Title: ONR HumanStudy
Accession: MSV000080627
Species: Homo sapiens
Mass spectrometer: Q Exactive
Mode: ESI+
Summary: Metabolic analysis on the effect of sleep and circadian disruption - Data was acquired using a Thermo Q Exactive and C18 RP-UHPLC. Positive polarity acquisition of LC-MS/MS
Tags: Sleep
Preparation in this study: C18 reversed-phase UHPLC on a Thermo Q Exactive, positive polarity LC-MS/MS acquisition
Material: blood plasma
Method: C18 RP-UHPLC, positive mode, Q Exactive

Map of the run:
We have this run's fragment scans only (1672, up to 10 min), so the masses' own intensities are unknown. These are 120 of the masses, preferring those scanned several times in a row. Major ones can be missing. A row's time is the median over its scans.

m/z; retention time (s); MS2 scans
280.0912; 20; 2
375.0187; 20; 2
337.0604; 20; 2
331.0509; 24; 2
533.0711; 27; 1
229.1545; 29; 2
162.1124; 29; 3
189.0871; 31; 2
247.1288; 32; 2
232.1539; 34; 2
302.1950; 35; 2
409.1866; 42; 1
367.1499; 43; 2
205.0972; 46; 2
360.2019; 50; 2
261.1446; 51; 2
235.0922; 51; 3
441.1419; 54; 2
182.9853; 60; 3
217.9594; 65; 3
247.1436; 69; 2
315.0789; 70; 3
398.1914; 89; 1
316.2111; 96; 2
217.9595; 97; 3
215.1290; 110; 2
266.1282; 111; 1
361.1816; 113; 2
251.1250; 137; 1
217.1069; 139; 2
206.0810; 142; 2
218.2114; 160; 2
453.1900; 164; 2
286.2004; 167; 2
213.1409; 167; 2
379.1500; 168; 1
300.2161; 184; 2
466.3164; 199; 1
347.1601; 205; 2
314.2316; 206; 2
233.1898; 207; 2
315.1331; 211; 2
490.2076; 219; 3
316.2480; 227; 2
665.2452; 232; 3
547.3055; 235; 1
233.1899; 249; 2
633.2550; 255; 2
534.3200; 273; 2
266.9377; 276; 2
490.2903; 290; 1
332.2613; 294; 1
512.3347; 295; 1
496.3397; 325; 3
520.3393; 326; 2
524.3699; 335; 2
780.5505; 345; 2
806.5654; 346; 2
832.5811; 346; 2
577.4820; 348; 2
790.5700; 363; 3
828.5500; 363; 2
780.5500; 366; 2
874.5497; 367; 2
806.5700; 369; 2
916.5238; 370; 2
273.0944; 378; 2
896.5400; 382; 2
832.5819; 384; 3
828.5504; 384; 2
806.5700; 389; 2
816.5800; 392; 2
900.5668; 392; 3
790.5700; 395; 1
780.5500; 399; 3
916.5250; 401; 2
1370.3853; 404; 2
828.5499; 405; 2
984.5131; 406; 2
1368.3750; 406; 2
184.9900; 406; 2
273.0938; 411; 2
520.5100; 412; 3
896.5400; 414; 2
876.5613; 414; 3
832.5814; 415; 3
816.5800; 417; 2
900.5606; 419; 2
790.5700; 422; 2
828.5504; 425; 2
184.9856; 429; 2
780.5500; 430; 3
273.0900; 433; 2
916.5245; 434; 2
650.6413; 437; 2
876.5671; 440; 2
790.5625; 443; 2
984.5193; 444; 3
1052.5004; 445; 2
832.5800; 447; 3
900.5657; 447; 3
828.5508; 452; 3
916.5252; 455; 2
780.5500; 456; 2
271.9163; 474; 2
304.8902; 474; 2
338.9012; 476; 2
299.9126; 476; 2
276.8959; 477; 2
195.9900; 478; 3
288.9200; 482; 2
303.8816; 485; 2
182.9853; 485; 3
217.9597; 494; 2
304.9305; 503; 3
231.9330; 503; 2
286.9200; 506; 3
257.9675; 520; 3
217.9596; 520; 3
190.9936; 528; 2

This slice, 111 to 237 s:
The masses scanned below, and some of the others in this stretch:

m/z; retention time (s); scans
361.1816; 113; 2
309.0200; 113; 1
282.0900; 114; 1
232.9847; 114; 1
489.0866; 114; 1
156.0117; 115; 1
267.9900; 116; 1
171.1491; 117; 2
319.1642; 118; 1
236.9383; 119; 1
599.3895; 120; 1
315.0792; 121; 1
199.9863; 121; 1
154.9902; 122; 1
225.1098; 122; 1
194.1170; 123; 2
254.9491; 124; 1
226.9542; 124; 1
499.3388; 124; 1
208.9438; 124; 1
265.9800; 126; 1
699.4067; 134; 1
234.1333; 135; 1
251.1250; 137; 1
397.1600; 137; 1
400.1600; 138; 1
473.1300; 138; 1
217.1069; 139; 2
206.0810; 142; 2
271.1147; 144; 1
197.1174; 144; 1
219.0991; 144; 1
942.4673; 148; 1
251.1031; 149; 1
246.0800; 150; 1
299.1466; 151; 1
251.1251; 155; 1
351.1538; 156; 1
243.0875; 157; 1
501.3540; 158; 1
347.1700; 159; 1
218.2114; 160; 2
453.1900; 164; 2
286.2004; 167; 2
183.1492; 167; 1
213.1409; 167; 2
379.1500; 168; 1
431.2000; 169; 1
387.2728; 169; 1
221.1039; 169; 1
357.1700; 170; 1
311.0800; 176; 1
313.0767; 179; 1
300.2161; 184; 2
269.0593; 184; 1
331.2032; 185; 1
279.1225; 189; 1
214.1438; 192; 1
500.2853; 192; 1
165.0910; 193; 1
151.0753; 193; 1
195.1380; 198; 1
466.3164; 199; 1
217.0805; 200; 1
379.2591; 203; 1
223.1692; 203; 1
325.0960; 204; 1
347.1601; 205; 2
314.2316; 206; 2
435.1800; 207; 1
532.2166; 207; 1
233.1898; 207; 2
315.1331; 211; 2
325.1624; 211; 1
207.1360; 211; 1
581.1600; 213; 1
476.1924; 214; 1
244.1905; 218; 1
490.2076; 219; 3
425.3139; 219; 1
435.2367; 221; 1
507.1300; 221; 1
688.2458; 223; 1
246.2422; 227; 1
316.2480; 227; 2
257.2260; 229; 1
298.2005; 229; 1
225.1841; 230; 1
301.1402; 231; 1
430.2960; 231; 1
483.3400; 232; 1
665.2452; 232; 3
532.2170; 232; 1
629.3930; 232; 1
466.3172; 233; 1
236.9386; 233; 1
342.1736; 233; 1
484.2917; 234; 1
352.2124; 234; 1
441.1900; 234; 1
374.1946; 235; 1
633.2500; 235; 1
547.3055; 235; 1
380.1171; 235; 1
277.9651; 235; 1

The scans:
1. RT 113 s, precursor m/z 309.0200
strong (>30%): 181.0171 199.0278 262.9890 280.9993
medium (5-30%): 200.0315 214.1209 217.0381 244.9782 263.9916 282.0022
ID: Reads as metal adduct ion.

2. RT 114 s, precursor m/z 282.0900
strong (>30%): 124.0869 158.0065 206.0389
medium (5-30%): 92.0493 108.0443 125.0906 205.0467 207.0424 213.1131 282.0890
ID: Low-mass fragments fit 92.0493 C6H6N+. Tentative formulas, best first: C12H16N3O3S+, score 0.42. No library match.

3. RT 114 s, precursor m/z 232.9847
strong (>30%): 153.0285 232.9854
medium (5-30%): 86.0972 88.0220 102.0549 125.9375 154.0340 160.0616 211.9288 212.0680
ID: Precursor loses SO3 to 153.0285. Low-mass fragments fit 153.0285 C6H5N2O3+. Formula: undetermined. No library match.

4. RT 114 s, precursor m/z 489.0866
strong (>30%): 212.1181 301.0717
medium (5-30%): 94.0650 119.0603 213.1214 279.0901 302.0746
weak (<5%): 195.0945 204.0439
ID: Low-mass fragments fit 119.0603 C7H7N2+, 94.0650 C6H8N+. Formula: undetermined. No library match.

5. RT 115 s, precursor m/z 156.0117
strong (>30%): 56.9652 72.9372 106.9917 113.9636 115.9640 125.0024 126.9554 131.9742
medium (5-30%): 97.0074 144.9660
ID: Reads as inorganic or metal-containing ion.

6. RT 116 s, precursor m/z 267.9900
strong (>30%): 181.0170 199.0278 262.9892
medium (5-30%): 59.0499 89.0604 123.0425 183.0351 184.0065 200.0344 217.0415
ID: Likely iron adduct ion: FeC10H9N2O2Na+.

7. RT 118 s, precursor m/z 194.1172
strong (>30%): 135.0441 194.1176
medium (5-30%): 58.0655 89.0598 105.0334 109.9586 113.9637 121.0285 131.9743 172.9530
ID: Likely formula C11H15NO2 ([M+H]+, ion C11H16NO2+).

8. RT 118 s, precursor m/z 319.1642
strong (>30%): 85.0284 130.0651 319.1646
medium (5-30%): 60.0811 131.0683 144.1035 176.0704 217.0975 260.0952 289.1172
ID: Likely C[N+](C)(C)CC(CC(=O)[O-])OC(=O)Cc1c[nH]c2ccccc12 (C17H22N2O4, [M+H]+).
Ranked candidates for C17H22N2O4 [M+H]+: C[N+](C)(C)CC(CC(=O)[O-])OC(=O)Cc1c[nH]c2ccccc12 0.71 | not listed 0.29
Annotated peaks: 319.1646: precursor | 289.1172: C15H17N2O4+ | 217.0975: C12H13N2O2+ | 176.0704: C10H10NO2+ from *OC(=O)Cc1c[nH]c2ccccc12 | 130.0651: C9H8N+ indolylmethyl (quinolinium) | 85.0284: C4H5O2+ acylcarnitine marker | 60.0811: C3H10N+ protonated trimethylamine

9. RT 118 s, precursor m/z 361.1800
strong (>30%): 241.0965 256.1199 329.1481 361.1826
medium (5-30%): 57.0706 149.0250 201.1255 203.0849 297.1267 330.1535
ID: Low-mass fragments fit 57.0706 C4H9+. Formula: undetermined. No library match.

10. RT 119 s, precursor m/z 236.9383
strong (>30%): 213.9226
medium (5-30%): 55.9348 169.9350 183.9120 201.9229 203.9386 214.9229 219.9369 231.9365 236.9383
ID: Reads as inorganic or metal-containing ion.

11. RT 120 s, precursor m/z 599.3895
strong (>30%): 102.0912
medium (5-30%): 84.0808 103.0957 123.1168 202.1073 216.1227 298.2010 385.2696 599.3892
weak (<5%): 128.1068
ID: Low-mass fragments fit 123.1168 C9H15+, 84.0808 C5H10N+. Tentative formulas, best first: C31H55N2O9+, score 0.24. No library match.

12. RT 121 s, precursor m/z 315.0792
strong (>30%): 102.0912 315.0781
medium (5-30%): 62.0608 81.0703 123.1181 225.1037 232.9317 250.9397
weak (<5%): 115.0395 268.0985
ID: Likely EDTA, O=C(O)CN(CCN(CC(=O)O)CC(=O)O)CC(=O)O (C10H16N2O8, [M+Na]+). Likely class: Carboxylic acids and derivatives. A better scan would help confirm this.
Ranked candidates for C10H16N2O8 [M+Na]+: EDTA, O=C(O)CN(CCN(CC(=O)O)CC(=O)O)CC(=O)O 0.80 | O=CC(O)N(CCN(CC(=O)O)CC(=O)O)CC(=O)O 0.04 | not listed 0.16
Annotated peaks: 315.0781: precursor | 115.0395: C5H7O3+ | 102.0912: C5H12NO+ | 81.0703: C6H9+ | 62.0608: C2H8NO+

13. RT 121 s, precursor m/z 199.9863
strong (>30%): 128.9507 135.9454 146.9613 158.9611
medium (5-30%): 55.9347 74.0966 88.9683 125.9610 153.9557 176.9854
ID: Reads as inorganic or metal-containing ion.

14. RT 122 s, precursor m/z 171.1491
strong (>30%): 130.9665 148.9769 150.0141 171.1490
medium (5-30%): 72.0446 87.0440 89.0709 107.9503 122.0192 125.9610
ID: Ion formula probably C9H19N2O+. Much of the strong signal is not assigned to this ion.

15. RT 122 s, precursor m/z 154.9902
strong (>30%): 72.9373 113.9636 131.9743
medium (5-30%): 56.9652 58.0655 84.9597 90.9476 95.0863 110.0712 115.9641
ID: Reads as inorganic or metal-containing ion.

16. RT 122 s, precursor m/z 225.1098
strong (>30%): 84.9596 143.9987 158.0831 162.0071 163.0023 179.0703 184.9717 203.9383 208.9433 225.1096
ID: Ion formula probably C10H18NaO4+. This spectrum alone may not be enough to confirm it. Much of the strong signal is not assigned to this ion.

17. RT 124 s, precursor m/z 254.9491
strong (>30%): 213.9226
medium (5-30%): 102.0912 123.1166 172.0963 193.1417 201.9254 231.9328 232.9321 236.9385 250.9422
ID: Reads as inorganic or metal-containing ion. A better scan would help confirm this.

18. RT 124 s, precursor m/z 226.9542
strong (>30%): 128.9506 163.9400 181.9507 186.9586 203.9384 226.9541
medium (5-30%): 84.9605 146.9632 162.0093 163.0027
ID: Reads as salt cluster ion.

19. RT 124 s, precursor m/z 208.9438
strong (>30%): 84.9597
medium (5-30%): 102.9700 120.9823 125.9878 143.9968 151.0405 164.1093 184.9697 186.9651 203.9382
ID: Reads as inorganic or metal-containing ion.

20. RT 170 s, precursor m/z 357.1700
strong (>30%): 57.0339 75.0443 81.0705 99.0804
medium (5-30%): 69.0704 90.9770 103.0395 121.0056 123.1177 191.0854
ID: Low-mass fragments fit 123.1177 C9H15+, 103.0395 C4H7O3+, 81.0705 C6H9+, 75.0443 C3H7O2+, 69.0704 C5H9+, 57.0339 C3H5O+. Formula: undetermined. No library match.

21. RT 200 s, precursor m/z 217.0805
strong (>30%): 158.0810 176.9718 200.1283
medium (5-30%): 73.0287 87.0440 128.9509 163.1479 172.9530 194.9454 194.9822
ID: Low-mass fragments fit 87.0440 C4H7O2+, 73.0287 C3H5O2+. Formula: undetermined. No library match.

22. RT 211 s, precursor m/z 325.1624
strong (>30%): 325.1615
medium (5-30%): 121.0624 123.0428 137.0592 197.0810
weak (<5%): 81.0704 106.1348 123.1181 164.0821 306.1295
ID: Low-mass fragments fit 81.0704 C6H9+. Formula: undetermined. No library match.

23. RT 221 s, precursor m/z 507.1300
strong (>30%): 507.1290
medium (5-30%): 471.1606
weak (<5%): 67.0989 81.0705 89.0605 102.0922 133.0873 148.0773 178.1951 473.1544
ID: Low-mass fragments fit 102.0922 C5H12NO+, 89.0605 C4H9O2+, 81.0705 C6H9+. Often a marker: 89.0605 (polyethylene glycol unit); isomers are possible. Formula: undetermined. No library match.

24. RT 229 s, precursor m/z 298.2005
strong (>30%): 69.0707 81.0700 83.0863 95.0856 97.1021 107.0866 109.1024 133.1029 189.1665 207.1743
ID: Ion formula probably C16H28NO4+.
Annotated peaks: 207.1743: C14H23O+ | 97.1021: C7H13+ | 95.0856: C7H11+ | 83.0863: C6H11+ | 81.0700: C6H9+ | 69.0707: C5H9+

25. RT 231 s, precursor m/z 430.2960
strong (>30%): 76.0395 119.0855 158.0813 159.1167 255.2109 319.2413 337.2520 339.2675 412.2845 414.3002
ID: The ion is C26H40NO4+. Likely class: Steroids and steroid derivatives.
Annotated peaks: 412.2845: C26H38NO3+ | 339.2675: C24H35O+ | 337.2520: C24H33O+ | 319.2413: C24H31+ | 255.2109: C19H27+ | 159.1167: C12H15+ | 158.0813: C7H12NO3+ | 119.0855: C9H11+ | 76.0395: C2H6NO2+

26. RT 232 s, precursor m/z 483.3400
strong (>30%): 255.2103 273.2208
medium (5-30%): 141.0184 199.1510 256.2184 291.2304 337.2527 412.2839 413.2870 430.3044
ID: Ion formula probably C26H47N2O6+.
Annotated peaks: 412.2839: C26H38NO3+ | 337.2527: C24H33O+ | 291.2304: C19H31O2+ | 273.2208: C19H29O+ | 256.2184: C19H28+• | 255.2103: C19H27+ | 141.0184: C6H5O4+

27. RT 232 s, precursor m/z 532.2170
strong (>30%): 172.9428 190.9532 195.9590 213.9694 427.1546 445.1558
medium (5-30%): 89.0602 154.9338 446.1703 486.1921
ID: Low-mass fragments fit 89.0602 C4H9O2+. Formula: undetermined. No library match.

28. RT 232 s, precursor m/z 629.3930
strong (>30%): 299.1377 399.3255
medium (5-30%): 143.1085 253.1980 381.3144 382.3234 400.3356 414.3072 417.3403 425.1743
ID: Formula: undetermined. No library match.

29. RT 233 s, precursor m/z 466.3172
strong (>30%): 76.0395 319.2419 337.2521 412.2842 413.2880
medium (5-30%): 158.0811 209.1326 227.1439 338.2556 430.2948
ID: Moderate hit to glycocholic acid, CC(CCC(=O)NCC(=O)O)C1CCC2C3C(O)CC4CC(O)CCC4(C)C3CC(O)C12C; C26H43NO6 as [M+H]+. The formula is firmer than the structure. Belongs to Steroids and steroid derivatives.
Annotated peaks: 430.2948: C26H40NO4+ | 412.2842: C26H38NO3+ | 337.2521: C24H33O+ | 319.2419: C24H31+ | 227.1439: C16H19O+ | 209.1326: C16H17+ | 158.0811: C7H12NO3+ | 76.0395: C2H6NO2+

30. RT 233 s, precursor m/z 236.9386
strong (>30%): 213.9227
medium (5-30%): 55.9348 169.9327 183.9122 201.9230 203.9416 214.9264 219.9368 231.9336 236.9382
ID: Reads as inorganic or metal-containing ion.

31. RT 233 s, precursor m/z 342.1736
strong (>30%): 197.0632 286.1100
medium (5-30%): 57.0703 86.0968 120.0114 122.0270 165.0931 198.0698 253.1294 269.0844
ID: Likely formula C17H27NO4S ([M+H]+, ion C17H28NO4S+). Likely class: Carboxylic acids and derivatives.
Ranked candidates for C17H27NO4S [M+H]+: CC(C)(C)c1cc(C(C)(C)C)c(SCC(N)C(=O)O)c(O)c1O 0.09 | CC(C)(C)c1cc(O)c(C(C)(C)C)c(SCC(N)C(=O)O)c1O (in silico) 0.03 | not listed 0.88
Annotated peaks: 286.1100: C13H20NO4S+ | 269.0844: C13H17O4S+ | 253.1294: C13H19NO4+• | 198.0698: C10H14O2S+• | 197.0632: C10H13O2S+ | 122.0270: C3H8NO2S+ | 120.0114: C3H6NO2S+ | 86.0968: C5H12N+ | 57.0703: C4H9+

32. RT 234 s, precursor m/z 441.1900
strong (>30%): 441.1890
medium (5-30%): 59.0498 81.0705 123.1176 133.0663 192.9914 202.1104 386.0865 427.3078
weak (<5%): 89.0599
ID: The ion is C23H30NaO7+. Another ion of the same compound would help confirm this.

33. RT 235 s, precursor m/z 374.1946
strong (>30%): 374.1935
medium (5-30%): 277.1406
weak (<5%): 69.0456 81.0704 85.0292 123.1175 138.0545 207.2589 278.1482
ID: Likely formula C19H29NO5 ([M+Na]+, ion C19H29NNaO5+). Likely class: Carboxylic acids and derivatives.
Annotated peaks: 374.1935: precursor | 277.1406: C14H22NaO4+ | 138.0545: C7H8NO2+ | 123.1175: C9H15+ | 85.0292: C4H5O2+ | 81.0704: C6H9+

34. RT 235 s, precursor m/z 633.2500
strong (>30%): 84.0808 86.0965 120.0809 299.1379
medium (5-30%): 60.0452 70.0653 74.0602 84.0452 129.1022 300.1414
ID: Low-mass fragments fit 120.0809 C8H10N+, 86.0965 C5H12N+, 84.0808 C5H10N+, 84.0452 C4H6NO+, 74.0602 C3H8NO+, 70.0653 C4H8N+, 60.0452 C2H6NO+. Often a marker: 120.0809 (phenylalanine immonium), 86.0965 (leucine or isoleucine immonium), 84.0808 (lysine or pipecolate immonium); isomers are possible. Formula: undetermined. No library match.

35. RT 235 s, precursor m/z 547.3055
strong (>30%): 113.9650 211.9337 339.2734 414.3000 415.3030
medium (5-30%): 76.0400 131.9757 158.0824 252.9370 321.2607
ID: Likely formula C26H43NO8S ([M+NH4]+, ion C26H47N2O8S+). Likely class: Steroids and steroid derivatives.
Ranked candidates for C26H43NO8S [M+NH4]+: CC(CCC(=O)NCC(=O)O)C1CCC2C3C(O)CC4CC(OS(=O)(=O)O)CCC4(C)C3CCC12C 0.13 | glycochenodeoxycholic acid 7-sulfate, CC(CCC(=O)NCC(=O)O)C1CCC2C3C(OS(=O)(=O)O)CC4CC(O)CCC4(C)C3CCC12C 0.07 | glycodeoxycholic acid 3-sulfate, CC(CCC(=O)NCC(=O)O)C1CCC2C3CCC4CC(OS(=O)(=O)O)CCC4(C)C3CC(O)C12C 0.04 | not listed 0.76
Annotated peaks: 415.3030: C23H43O6+ | 339.2734: C21H39OS+ | 321.2607: C21H37S+ | 131.9757: C3H2NO3S+ | 113.9650: C3NO2S+ | 76.0400: C2H6NO2+

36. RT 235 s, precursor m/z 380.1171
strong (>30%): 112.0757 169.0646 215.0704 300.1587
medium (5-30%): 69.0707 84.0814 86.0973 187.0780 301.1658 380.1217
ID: Likely formula C18H21NO6S ([M+H]+, ion C18H22NO6S+).
Ranked candidates for C18H21NO6S [M+H]+: O=C(C=CC=CC=Cc1ccc(OS(=O)(=O)O)c(O)c1)N1CCCCC1 (in silico) 0.05 | O=C(C=CC=CC=Cc1ccc(O)c(OS(=O)(=O)O)c1)N1CCCCC1 (in silico) 0.05 | not listed 0.90
Annotated peaks: 300.1587: C18H22NO3+ | 215.0704: C13H11O3+ | 187.0780: C9H15O2S+ | 169.0646: C12H9O+ | 112.0757: C6H10NO+ | 86.0973: C5H12N+ | 84.0814: C5H10N+ | 69.0707: C5H9+

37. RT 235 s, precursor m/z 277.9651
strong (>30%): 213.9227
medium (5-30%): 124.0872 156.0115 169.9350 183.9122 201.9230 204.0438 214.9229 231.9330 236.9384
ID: Reads as inorganic or metal-containing ion.

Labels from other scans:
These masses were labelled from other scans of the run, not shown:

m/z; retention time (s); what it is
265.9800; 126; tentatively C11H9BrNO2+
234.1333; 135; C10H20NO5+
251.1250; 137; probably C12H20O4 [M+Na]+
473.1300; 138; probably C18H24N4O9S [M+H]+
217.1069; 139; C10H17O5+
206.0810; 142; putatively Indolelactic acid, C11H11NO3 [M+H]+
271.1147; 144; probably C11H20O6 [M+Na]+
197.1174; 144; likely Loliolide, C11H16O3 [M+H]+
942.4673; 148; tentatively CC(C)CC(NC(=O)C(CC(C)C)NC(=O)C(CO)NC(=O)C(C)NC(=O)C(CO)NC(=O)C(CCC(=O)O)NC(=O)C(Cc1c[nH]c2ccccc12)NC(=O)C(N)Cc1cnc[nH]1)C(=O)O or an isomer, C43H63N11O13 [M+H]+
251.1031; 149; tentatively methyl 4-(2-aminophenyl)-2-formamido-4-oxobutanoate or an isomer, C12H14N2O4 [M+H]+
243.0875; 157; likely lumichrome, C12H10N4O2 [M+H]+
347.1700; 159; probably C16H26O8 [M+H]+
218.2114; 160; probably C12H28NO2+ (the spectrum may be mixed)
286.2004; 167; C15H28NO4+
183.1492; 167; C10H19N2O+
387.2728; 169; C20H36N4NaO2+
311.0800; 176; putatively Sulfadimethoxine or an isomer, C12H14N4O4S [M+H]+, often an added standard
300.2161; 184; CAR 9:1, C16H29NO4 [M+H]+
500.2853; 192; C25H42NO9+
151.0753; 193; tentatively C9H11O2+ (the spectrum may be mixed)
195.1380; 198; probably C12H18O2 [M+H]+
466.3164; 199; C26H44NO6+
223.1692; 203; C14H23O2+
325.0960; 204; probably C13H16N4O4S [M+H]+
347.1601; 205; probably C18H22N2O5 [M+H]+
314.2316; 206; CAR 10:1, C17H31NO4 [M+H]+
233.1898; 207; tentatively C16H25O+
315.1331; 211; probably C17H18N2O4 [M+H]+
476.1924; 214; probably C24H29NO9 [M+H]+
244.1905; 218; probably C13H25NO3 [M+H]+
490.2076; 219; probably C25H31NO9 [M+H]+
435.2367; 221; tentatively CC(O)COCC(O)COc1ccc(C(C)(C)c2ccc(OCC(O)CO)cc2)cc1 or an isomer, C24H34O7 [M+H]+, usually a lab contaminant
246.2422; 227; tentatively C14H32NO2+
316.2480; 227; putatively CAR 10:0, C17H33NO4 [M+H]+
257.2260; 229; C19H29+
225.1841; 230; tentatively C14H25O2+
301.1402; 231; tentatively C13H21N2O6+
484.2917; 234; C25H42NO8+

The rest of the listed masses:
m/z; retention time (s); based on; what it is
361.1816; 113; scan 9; unknown
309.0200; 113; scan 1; probably a metal adduct ion
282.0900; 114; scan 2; unknown
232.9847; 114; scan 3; unknown
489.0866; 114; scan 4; unknown
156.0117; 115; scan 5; probably an inorganic or metal-containing ion
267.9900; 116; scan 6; probably an iron adduct ion
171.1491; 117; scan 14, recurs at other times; tentatively C9H19N2O+ (the spectrum may be mixed) (perhaps background, or a peak's tail)
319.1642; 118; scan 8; likely C[N+](C)(C)CC(CC(=O)[O-])OC(=O)Cc1c[nH]c2ccccc12, C17H22N2O4 [M+H]+
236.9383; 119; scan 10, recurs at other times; probably an inorganic or metal-containing ion (perhaps background, or a peak's tail)
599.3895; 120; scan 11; unknown
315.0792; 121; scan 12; likely EDTA, C10H16N2O8 [M+Na]+, usually a lab contaminant
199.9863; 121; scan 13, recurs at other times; probably an inorganic or metal-containing ion (perhaps background, or a peak's tail)
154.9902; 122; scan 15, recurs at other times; probably an inorganic or metal-containing ion (perhaps background, or a peak's tail)
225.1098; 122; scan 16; tentatively C10H18NaO4+ (the spectrum may be mixed)
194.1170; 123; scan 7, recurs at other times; probably C11H15NO2 [M+H]+ (perhaps background, or a peak's tail)
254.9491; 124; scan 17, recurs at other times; probably an inorganic or metal-containing ion (perhaps background, or a peak's tail)
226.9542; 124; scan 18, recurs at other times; probably a salt cluster ion (perhaps background, or a peak's tail)
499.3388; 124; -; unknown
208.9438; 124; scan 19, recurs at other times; probably an inorganic or metal-containing ion (perhaps background, or a peak's tail)
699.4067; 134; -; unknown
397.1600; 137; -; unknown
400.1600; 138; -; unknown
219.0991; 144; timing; probably [M+Na]+ of the molecule that gives 197.1174 (likely Loliolide)
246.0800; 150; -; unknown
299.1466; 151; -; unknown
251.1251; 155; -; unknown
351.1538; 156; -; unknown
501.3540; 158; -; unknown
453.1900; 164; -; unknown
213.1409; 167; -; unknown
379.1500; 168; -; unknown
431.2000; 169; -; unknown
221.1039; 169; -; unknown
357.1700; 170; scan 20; unknown
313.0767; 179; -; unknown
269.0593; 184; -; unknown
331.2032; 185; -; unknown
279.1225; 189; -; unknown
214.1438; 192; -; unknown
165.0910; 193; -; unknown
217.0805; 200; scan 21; unknown
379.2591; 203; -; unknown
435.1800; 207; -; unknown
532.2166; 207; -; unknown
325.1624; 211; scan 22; unknown
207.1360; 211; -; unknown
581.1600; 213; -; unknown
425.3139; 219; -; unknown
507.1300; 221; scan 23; unknown
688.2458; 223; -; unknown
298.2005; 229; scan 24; tentatively C16H28NO4+
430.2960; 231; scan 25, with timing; probably [M+H-2H2O]+ of the molecule that gives 466.3172 (tentatively glycocholic acid or an isomer)
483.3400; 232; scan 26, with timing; probably [M+NH4]+ of the molecule that gives 466.3172 (tentatively glycocholic acid or an isomer)
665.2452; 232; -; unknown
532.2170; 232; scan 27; unknown
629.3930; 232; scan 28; unknown
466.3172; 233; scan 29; tentatively glycocholic acid or an isomer, C26H43NO6 [M+H]+
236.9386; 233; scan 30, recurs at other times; probably an inorganic or metal-containing ion (perhaps background, or a peak's tail)
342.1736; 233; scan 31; probably C17H27NO4S [M+H]+
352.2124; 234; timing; probably [M+H]+ of the molecule that gives 374.1946 (C19H29NO5)
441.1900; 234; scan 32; probably C23H30NaO7+
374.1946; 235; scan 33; probably C19H29NO5 [M+Na]+
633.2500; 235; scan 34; unknown
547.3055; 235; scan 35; probably C26H43NO8S [M+NH4]+
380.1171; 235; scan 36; probably C18H21NO6S [M+H]+
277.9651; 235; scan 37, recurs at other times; probably an inorganic or metal-containing ion (perhaps background, or a peak's tail)

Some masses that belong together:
- At 144 s, 2 masses probably come from one molecule, likely Loliolide (C11H16O3): 197.1174 [M+H]+ and 219.0991 [M+Na]+.
- At 233 s, 3 masses probably come from one molecule, tentatively glycocholic acid or an isomer (C26H43NO6): 466.3172 [M+H]+, 483.3400 [M+NH4]+ and 430.2960 [M+H-2H2O]+.
- At 235 s, 2 masses probably come from one molecule, C19H29NO5: 374.1946 [M+Na]+ and 352.2124 [M+H]+.